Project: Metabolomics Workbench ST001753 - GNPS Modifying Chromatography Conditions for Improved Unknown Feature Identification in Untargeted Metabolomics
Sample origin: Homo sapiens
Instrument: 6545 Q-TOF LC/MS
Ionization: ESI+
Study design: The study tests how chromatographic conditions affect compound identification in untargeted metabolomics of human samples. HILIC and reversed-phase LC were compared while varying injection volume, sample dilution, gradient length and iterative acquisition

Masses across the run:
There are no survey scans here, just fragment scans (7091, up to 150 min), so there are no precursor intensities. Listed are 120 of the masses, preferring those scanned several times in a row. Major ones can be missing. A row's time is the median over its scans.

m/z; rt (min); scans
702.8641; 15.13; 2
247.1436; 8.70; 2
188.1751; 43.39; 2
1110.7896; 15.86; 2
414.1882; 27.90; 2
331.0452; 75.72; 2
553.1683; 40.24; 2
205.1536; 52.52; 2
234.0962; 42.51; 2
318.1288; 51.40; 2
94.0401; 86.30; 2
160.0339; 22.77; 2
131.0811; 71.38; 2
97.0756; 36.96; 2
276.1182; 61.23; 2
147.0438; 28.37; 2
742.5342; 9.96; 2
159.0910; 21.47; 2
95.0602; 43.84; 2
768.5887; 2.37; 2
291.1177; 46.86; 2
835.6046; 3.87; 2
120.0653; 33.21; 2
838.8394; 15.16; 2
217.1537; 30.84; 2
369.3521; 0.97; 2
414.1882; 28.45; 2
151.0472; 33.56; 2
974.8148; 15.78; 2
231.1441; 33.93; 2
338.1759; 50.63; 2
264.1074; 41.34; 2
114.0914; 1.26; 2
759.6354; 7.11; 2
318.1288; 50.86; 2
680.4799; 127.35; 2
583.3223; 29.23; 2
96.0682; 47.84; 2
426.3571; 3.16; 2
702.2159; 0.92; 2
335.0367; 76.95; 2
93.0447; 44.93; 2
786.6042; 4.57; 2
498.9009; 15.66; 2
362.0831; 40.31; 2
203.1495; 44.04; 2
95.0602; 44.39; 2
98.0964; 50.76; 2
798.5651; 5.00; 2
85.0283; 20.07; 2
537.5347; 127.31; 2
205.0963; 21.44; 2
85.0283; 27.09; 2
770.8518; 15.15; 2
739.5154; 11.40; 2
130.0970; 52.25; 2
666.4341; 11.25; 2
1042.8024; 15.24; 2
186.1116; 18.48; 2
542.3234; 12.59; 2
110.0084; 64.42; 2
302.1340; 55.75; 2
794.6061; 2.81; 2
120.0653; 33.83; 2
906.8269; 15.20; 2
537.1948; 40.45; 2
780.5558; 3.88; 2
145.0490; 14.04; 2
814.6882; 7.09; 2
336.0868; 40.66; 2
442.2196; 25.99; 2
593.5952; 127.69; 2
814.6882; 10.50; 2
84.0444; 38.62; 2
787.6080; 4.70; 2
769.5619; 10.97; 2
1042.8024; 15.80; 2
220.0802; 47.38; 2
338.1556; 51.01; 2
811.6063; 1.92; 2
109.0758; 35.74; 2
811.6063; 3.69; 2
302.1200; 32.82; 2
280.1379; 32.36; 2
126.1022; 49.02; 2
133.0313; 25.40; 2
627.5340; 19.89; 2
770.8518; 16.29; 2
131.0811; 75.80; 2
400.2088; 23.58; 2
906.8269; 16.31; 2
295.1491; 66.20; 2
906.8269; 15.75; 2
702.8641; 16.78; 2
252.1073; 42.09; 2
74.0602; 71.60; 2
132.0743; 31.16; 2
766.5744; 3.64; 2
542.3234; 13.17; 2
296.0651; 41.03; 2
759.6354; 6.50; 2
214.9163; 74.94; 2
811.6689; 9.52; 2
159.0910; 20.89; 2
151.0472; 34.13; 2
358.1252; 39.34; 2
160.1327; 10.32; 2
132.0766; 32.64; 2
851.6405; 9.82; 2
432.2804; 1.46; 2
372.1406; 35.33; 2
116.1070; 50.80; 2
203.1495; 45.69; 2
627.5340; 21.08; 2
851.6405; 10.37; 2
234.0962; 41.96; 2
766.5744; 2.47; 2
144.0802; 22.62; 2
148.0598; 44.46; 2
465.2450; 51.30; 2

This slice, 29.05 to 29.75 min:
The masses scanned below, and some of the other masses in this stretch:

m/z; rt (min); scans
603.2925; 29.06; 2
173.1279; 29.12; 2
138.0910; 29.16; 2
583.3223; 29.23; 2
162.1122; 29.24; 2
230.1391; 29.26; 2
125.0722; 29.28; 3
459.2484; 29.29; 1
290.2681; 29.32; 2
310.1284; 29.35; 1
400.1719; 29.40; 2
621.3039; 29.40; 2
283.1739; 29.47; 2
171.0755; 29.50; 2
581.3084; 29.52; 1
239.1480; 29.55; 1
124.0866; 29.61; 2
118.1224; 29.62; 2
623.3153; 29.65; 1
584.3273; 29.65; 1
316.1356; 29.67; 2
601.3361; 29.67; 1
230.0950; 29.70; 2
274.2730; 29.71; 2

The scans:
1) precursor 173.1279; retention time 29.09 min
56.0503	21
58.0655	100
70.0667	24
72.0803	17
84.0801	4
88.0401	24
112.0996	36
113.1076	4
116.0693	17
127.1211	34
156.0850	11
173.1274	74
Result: Fragments: 88.0401 C3H6NO2+, 72.0803 C4H10N+, 58.0655 C3H8N+, 56.0503 C3H6N+. Ion C8H17N2O2+, likely [M+H]+ of C8H16N2O2; structure open. Estimated probability 0.98. Class: Carboxylic acids and derivatives.

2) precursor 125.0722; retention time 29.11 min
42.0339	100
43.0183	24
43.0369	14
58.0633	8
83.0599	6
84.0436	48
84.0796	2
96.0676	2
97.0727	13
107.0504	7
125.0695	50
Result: Fragment formulas: 84.0436 C4H6NO+, 43.0183 C2H3O+, 42.0339 C2H4N+. Ion formula C6H9N2O+; adduct and structure open. Estimated probability 0.92.

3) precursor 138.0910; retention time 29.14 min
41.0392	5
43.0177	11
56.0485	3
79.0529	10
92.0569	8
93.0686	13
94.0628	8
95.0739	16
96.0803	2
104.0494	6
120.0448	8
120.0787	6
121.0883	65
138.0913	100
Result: Ion C8H12NO+, likely [M+H]+ of C8H11NO; structure open. Estimated probability 0.73.
Candidates, with the chance of each:
- 2,4,6-Trimethylpyridine 1-oxide, Cc1cc(C)[n+]([O-])c(C)c1 as [M+H]+ (0.25)
- 1-hydroxy-2,4,5-trimethylpyridin-1-ium, Cc1cc(C)[n+](O)cc1C as [M]+ (0.13)
- 1-hydroxy-2,3,6-trimethylpyridin-1-ium, Cc1ccc(C)[n+](O)c1C as [M]+ (0.09)
- 1-hydroxy-2,3,4-trimethylpyridin-1-ium, Cc1cc[n+](O)c(C)c1C as [M]+ (0.07)
- 2,3,5-trimethyl-1-oxidopyridin-1-ium, Cc1cc(C)c(C)[n+]([O-])c1 as [M+H]+ (0.04)
- not listed (0.42)

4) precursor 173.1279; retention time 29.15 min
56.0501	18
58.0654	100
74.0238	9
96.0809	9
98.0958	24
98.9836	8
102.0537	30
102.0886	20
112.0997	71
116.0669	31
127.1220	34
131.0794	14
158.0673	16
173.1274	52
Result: Ion C8H17N2O2+, likely [M+H]+ of C8H16N2O2; structure open. Estimated probability 0.94. Class: Carboxylic acids and derivatives.

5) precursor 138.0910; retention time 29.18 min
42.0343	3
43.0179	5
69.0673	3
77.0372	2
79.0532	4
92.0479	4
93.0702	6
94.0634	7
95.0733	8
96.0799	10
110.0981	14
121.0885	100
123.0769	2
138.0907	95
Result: Peaks explained: 96.0799 C6H10N+, 93.0702 C7H9+, 43.0179 C2H3O+. Ion C8H12NO+, likely [M+H]+ of C8H11NO; structure open. Estimated probability 0.74.
Candidates, with the chance of each:
- 2,4,6-Trimethylpyridine 1-oxide, Cc1cc(C)[n+]([O-])c(C)c1 as [M+H]+ (0.25)
- 1-hydroxy-2,4,5-trimethylpyridin-1-ium, Cc1cc(C)[n+](O)cc1C as [M]+ (0.13)
- 1-hydroxy-2,3,6-trimethylpyridin-1-ium, Cc1ccc(C)[n+](O)c1C as [M]+ (0.09)
- 1-hydroxy-2,3,4-trimethylpyridin-1-ium, Cc1cc[n+](O)c(C)c1C as [M]+ (0.07)
- 2,3,5-trimethyl-1-oxidopyridin-1-ium, Cc1cc(C)c(C)[n+]([O-])c1 as [M+H]+ (0.04)
- not listed (0.42)

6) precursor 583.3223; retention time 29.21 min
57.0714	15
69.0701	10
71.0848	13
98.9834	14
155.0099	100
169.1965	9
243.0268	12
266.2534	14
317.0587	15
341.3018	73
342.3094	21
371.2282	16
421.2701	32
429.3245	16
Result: Mass differences fit C6H10O5 to 421.2701. Likely the lipid LPI 18:0 (C27H53O12P, [M+H-H2O]+). Estimated probability 0.78.

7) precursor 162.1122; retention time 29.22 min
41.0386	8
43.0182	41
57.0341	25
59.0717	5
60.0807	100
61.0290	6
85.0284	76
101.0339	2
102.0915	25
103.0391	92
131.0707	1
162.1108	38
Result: Ion formula C7H16NO3+; adduct and structure open. Estimated probability 1.00. Class: Organonitrogen compounds.

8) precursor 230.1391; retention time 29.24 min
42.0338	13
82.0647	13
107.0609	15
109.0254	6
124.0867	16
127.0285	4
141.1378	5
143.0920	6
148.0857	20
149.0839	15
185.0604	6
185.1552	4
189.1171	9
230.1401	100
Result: Tentative composition C12H16N5+. Estimated probability 0.87. Class: Diazines. A better scan would help confirm this.

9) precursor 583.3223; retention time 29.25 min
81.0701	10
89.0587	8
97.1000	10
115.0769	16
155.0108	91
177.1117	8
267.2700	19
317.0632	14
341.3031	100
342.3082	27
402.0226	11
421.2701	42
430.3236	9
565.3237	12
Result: Mass differences fit C6H10O5 to 421.2701. Assigned product ions: 341.3031 C21H41O3+, 155.0108 C3H8O5P+. Likely the lipid LPI 18:0 (C27H53O12P, [M+H-H2O]+). Estimated probability 0.79.

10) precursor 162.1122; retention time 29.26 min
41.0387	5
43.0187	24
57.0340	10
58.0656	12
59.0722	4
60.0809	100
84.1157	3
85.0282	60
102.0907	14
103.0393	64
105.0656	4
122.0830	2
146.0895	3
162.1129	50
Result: Fragment formulas: 103.0393 C4H7O3+, 102.0907 C5H12NO+, 85.0282 C4H5O2+, 60.0809 C3H10N+, 58.0656 C3H8N+, 43.0187 C2H3O+. Ion formula C7H16NO3+; adduct and structure open. Estimated probability 1.00. Class: Organonitrogen compounds.

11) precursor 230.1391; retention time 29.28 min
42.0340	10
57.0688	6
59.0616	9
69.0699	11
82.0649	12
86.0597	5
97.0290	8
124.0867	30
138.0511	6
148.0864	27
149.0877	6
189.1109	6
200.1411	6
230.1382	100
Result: Tentative composition C12H16N5+. Estimated probability 0.89. Class: Diazines. A better scan would help confirm this.

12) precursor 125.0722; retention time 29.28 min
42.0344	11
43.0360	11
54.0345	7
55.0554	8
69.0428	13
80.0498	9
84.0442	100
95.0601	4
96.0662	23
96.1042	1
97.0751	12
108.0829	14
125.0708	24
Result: By mass alone: 84.0442 C4H6NO+, 80.0498 C5H6N+, 55.0554 C4H7+, 54.0345 C3H4N+, 42.0344 C2H4N+. No confident formula. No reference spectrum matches.

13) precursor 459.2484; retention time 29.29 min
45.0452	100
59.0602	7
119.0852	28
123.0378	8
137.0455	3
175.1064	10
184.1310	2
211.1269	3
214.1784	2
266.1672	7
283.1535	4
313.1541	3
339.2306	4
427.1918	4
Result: By mass alone: 119.0852 C9H11+, 59.0602 C2H7N2+. No confident formula. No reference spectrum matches.

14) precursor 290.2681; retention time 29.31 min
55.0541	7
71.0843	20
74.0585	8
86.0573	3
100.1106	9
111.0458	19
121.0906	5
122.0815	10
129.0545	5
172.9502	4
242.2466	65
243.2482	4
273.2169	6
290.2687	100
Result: Peaks explained: 242.2466 C15H32NO+, 122.0815 C4H12NO3+, 71.0843 C5H11+, 55.0541 C4H7+. Ion C16H36NO3+, likely [M+H]+ of C16H35NO3; structure open. Estimated probability 0.84.
Candidates for C16H32O3 [M+NH4]+, with the chance of each:
- hydroxyhexadecanoate, CCCCCCCCCCCCCCC(O)C(=O)O (0.10)
- not listed (0.90)

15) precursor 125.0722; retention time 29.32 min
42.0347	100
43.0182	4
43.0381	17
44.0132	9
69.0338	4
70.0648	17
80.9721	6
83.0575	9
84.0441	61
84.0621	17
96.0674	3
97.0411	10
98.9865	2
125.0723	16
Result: Peaks explained: 84.0441 C4H6NO+, 70.0648 C4H8N+, 44.0132 CH2NO+, 42.0347 C2H4N+. Tentative composition C6H9N2O+. Estimated probability 0.88.

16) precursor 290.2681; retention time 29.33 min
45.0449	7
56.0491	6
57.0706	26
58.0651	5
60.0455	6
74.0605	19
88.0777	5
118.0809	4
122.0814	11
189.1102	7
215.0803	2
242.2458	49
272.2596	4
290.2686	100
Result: Fragment formulas: 242.2458 C15H32NO+, 57.0706 C4H9+. Ion C16H36NO3+, likely [M+H]+ of C16H35NO3; structure open. Estimated probability 0.86. Class: Organonitrogen compounds.
Candidates for C16H35NO3 [M+H]+, with the chance of each:
- N,N-bis(2-hydroxyethyl)dodecan-1-amine oxide, CCCCCCCCCCCC[N+]([O-])(CCO)CCO (0.49)
- not listed (0.51)

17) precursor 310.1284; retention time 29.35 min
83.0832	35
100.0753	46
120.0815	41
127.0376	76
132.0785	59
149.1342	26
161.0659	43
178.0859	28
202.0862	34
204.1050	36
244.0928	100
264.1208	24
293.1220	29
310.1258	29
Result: Mass differences fit C5H8O4 to 178.0859. Fragments: 127.0376 C6H7O3+, 120.0815 C8H10N+, 100.0753 C5H10NO+. Tentative composition C15H20NO6+. Estimated probability 0.83.

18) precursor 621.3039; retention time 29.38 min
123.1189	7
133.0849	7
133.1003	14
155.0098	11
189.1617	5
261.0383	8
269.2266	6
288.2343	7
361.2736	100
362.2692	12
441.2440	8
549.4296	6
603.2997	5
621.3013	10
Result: Likely the lipid LPI 20:4 (C29H49O12P, [M+H]+). Estimated probability 0.75.

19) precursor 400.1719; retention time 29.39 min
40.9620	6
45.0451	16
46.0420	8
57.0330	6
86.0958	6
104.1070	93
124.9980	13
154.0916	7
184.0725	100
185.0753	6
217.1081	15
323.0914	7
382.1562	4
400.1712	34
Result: Tentatively the lipid LPC 7:1;O2 (C15H30NO9P, [M+H]+). Estimated probability 0.69.

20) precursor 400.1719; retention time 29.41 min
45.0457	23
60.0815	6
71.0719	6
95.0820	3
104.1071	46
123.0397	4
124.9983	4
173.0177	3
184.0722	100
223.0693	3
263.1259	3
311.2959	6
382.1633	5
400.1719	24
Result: Tentatively the lipid LPC 7:1;O2 (C15H30NO9P, [M+H]+). Estimated probability 0.67.

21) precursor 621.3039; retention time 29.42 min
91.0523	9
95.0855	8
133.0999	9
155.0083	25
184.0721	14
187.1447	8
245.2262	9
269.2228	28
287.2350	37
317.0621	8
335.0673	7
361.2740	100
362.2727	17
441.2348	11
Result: Likely the lipid LPI 20:4 (C29H49O12P, [M+H]+). Estimated probability 0.84.

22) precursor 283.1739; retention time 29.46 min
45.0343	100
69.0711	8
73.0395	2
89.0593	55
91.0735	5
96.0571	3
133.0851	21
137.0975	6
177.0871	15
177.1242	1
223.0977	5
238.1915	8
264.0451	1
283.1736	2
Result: Fragments: 89.0593 C4H9O2+, 45.0343 C2H5O+. Best structure, with high confidence: Hexaethylene glycol, OCCOCCOCCOCCOCCOCCO (C12H26O7, [M+H]+). Estimated probability 0.95. Class: Organooxygen compounds.
Candidates for C12H26O7 [M+H]+, with the chance of each:
- Hexaethylene glycol, OCCOCCOCCOCCOCCOCCO (0.95)
- not listed (0.05)

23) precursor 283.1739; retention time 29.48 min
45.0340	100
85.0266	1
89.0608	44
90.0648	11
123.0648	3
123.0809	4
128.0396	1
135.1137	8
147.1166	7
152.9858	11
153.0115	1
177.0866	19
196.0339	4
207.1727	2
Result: Best structure, with high confidence: Hexaethylene glycol, OCCOCCOCCOCCOCCOCCO (C12H26O7, [M+H]+). Estimated probability 0.93. Class: Organooxygen compounds.
Candidates for C12H26O7 [M+H]+, with the chance of each:
- Hexaethylene glycol, OCCOCCOCCOCCOCCOCCO (0.93)
- not listed (0.07)

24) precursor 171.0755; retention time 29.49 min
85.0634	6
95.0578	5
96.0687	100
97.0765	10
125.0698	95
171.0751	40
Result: Mass differences fit CH2O2 to 125.0698, C2H2O3 to 97.0765. Fragments: 125.0698 C6H9N2O+, 97.0765 C5H9N2+. [M+H]+ of C7H10N2O3; a weak lead is 1-methyl-5-imidazolelactic acid, Cn1cncc1CC(O)C(=O)O or something close to it. Estimated probability 0.51. Class: Azoles.
Candidates for C7H10N2O3 [M+H]+, with the chance of each:
- 1-methyl-5-imidazolelactic acid, Cn1cncc1CC(O)C(=O)O (0.34)
- 2-hydroxy-3-(1-methylimidazol-4-yl)propanoic acid, Cn1cnc(CC(O)C(=O)O)c1 (0.07)
- not listed (0.59)

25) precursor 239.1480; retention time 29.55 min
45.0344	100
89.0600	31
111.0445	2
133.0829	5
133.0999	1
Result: Fragments: 89.0600 C4H9O2+, 45.0344 C2H5O+. [M+H]+ of C10H22O6; best candidate, uncertain: pentaethylene glycol, OCCOCCOCCOCCOCCO. Estimated probability 0.66.
Candidates for C10H22O6 [M+H]+, with the chance of each:
- pentaethylene glycol, OCCOCCOCCOCCOCCO (0.66)
- not listed (0.34)

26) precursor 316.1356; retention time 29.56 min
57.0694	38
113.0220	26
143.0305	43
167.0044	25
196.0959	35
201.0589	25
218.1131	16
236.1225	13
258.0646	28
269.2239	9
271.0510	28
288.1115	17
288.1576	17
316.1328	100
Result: By mass alone: 57.0694 C4H9+. No confident formula. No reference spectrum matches.

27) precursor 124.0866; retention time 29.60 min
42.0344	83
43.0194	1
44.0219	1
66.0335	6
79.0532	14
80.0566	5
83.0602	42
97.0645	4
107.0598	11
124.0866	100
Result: Assigned ions: 107.0598 C6H7N2+, 83.0602 C4H7N2+, 66.0335 C4H4N+, 42.0344 C2H4N+. Ion formula C6H10N3+; adduct and structure open. Estimated probability 1.00.

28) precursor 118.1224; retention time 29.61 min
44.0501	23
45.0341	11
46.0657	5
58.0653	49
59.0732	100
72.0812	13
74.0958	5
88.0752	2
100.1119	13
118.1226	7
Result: Mass differences fit H2O to 100.1119, C2H6O to 72.0812. Peaks explained: 100.1119 C6H14N+, 74.0958 C4H12N+, 72.0812 C4H10N+, 58.0653 C3H8N+, 45.0341 C2H5O+, 44.0501 C2H6N+. [M+H]+ of C6H15NO, probably N,N-Diethylethanolamine, CCN(CC)CCO. Estimated probability 0.80. Class: Organonitrogen compounds.
Candidates for C6H15NO [M+H]+, with the chance of each:
- N,N-Diethylethanolamine, CCN(CC)CCO (0.80)
- not listed (0.20)

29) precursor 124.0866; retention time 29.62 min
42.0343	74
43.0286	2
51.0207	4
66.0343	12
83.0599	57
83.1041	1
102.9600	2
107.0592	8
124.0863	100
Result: Ion formula C6H10N3+; adduct and structure open. Possibly formed in the source. Estimated probability 1.00.

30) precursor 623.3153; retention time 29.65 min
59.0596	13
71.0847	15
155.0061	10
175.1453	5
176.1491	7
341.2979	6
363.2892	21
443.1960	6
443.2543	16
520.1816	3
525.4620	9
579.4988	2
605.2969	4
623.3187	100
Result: Mass differences fit C6H12O6 to 443.2543. Tentatively the lipid LPI 18:0 (C27H53O12P, [M+Na]+). This ion alone may not settle the call. Estimated probability 0.69.

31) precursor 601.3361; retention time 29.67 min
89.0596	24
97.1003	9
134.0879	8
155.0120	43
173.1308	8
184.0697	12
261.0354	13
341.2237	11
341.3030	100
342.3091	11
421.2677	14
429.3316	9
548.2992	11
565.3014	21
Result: Elutes with scan 30, and the two masses fit one molecule, C27H53O12P, as [M+Na]+ there and [M+H]+ here. Likely the lipid LPI 18:0 (C27H53O12P, [M+H]+). Estimated probability 0.75.

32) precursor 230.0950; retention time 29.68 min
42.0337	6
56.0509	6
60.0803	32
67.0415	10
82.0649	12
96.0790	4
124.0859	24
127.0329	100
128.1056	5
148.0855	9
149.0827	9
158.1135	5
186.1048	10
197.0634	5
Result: Ion formula C9H16N3O2S+; adduct and structure open. Estimated probability 1.00. Class: Carboxylic acids and derivatives.

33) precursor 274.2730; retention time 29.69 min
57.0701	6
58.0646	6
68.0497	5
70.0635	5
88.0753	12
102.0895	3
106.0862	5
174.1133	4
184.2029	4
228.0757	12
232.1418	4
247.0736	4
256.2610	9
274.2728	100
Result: Peaks explained: 88.0753 C4H10NO+, 68.0497 C4H6N+, 58.0646 C3H8N+, 57.0701 C4H9+. Ion formula C16H36NO2+; adduct and structure open.

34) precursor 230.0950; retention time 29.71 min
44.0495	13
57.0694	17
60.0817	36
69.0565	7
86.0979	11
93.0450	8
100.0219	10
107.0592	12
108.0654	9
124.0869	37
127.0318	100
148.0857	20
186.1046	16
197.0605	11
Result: Peaks explained: 186.1046 C8H16N3S+, 148.0857 C8H10N3+, 127.0318 C5H7N2S+, 124.0869 C6H10N3+, 60.0817 C3H10N+, 57.0694 C4H9+. Ion formula C9H16N3O2S+; adduct and structure open. Estimated probability 1.00. Class: Carboxylic acids and derivatives.

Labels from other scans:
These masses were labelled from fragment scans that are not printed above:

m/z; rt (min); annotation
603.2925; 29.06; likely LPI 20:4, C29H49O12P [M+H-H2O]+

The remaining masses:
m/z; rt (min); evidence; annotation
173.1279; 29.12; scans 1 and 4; probably C8H16N2O2 [M+H]+
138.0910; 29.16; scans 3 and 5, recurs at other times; probably C8H11NO [M+H]+ (perhaps background, or a peak's tail)
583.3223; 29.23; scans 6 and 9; likely LPI 18:0, C27H53O12P [M+H-H2O]+
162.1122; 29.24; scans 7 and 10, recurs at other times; C7H16NO3+ (perhaps background, or a peak's tail)
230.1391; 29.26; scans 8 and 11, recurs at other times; tentatively C12H16N5+ (perhaps background, or a peak's tail)
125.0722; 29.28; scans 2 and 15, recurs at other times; C6H9N2O+ (perhaps background, or a peak's tail)
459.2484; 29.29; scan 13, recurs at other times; no label (perhaps background, or a peak's tail)
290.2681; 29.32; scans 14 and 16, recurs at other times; probably C16H35NO3 [M+H]+ (perhaps background, or a peak's tail)
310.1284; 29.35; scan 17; tentatively C15H20NO6+
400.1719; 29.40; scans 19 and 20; tentatively LPC 7:1;O2, C15H30NO9P [M+H]+
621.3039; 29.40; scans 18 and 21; likely LPI 20:4, C29H49O12P [M+H]+
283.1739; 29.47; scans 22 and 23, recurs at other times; Hexaethylene glycol, C12H26O7 [M+H]+, usually a lab contaminant (perhaps background, or a peak's tail)
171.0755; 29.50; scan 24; tentatively 1-methyl-5-imidazolelactic acid or an isomer, C7H10N2O3 [M+H]+
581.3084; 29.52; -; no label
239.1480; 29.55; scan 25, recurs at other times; tentatively pentaethylene glycol, C10H22O6 [M+H]+, usually a lab contaminant (perhaps background, or a peak's tail)
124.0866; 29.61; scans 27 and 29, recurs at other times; C6H10N3+ (perhaps background, or a peak's tail)
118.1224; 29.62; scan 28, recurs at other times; likely N,N-Diethylethanolamine, C6H15NO [M+H]+, usually a lab contaminant (perhaps background, or a peak's tail)
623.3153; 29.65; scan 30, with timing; probably [M+Na]+ of the molecule that gives 601.3361 (likely LPI 18:0)
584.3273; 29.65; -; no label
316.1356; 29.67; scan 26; no label
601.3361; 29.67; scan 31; likely LPI 18:0, C27H53O12P [M+H]+
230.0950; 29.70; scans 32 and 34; C9H16N3O2S+
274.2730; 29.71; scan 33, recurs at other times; probably C16H36NO2+ (perhaps background, or a peak's tail)

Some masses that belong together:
- At 29.67 min, 2 masses probably come from one molecule, likely LPI 18:0 (C27H53O12P): 601.3361 [M+H]+ and 623.3153 [M+Na]+.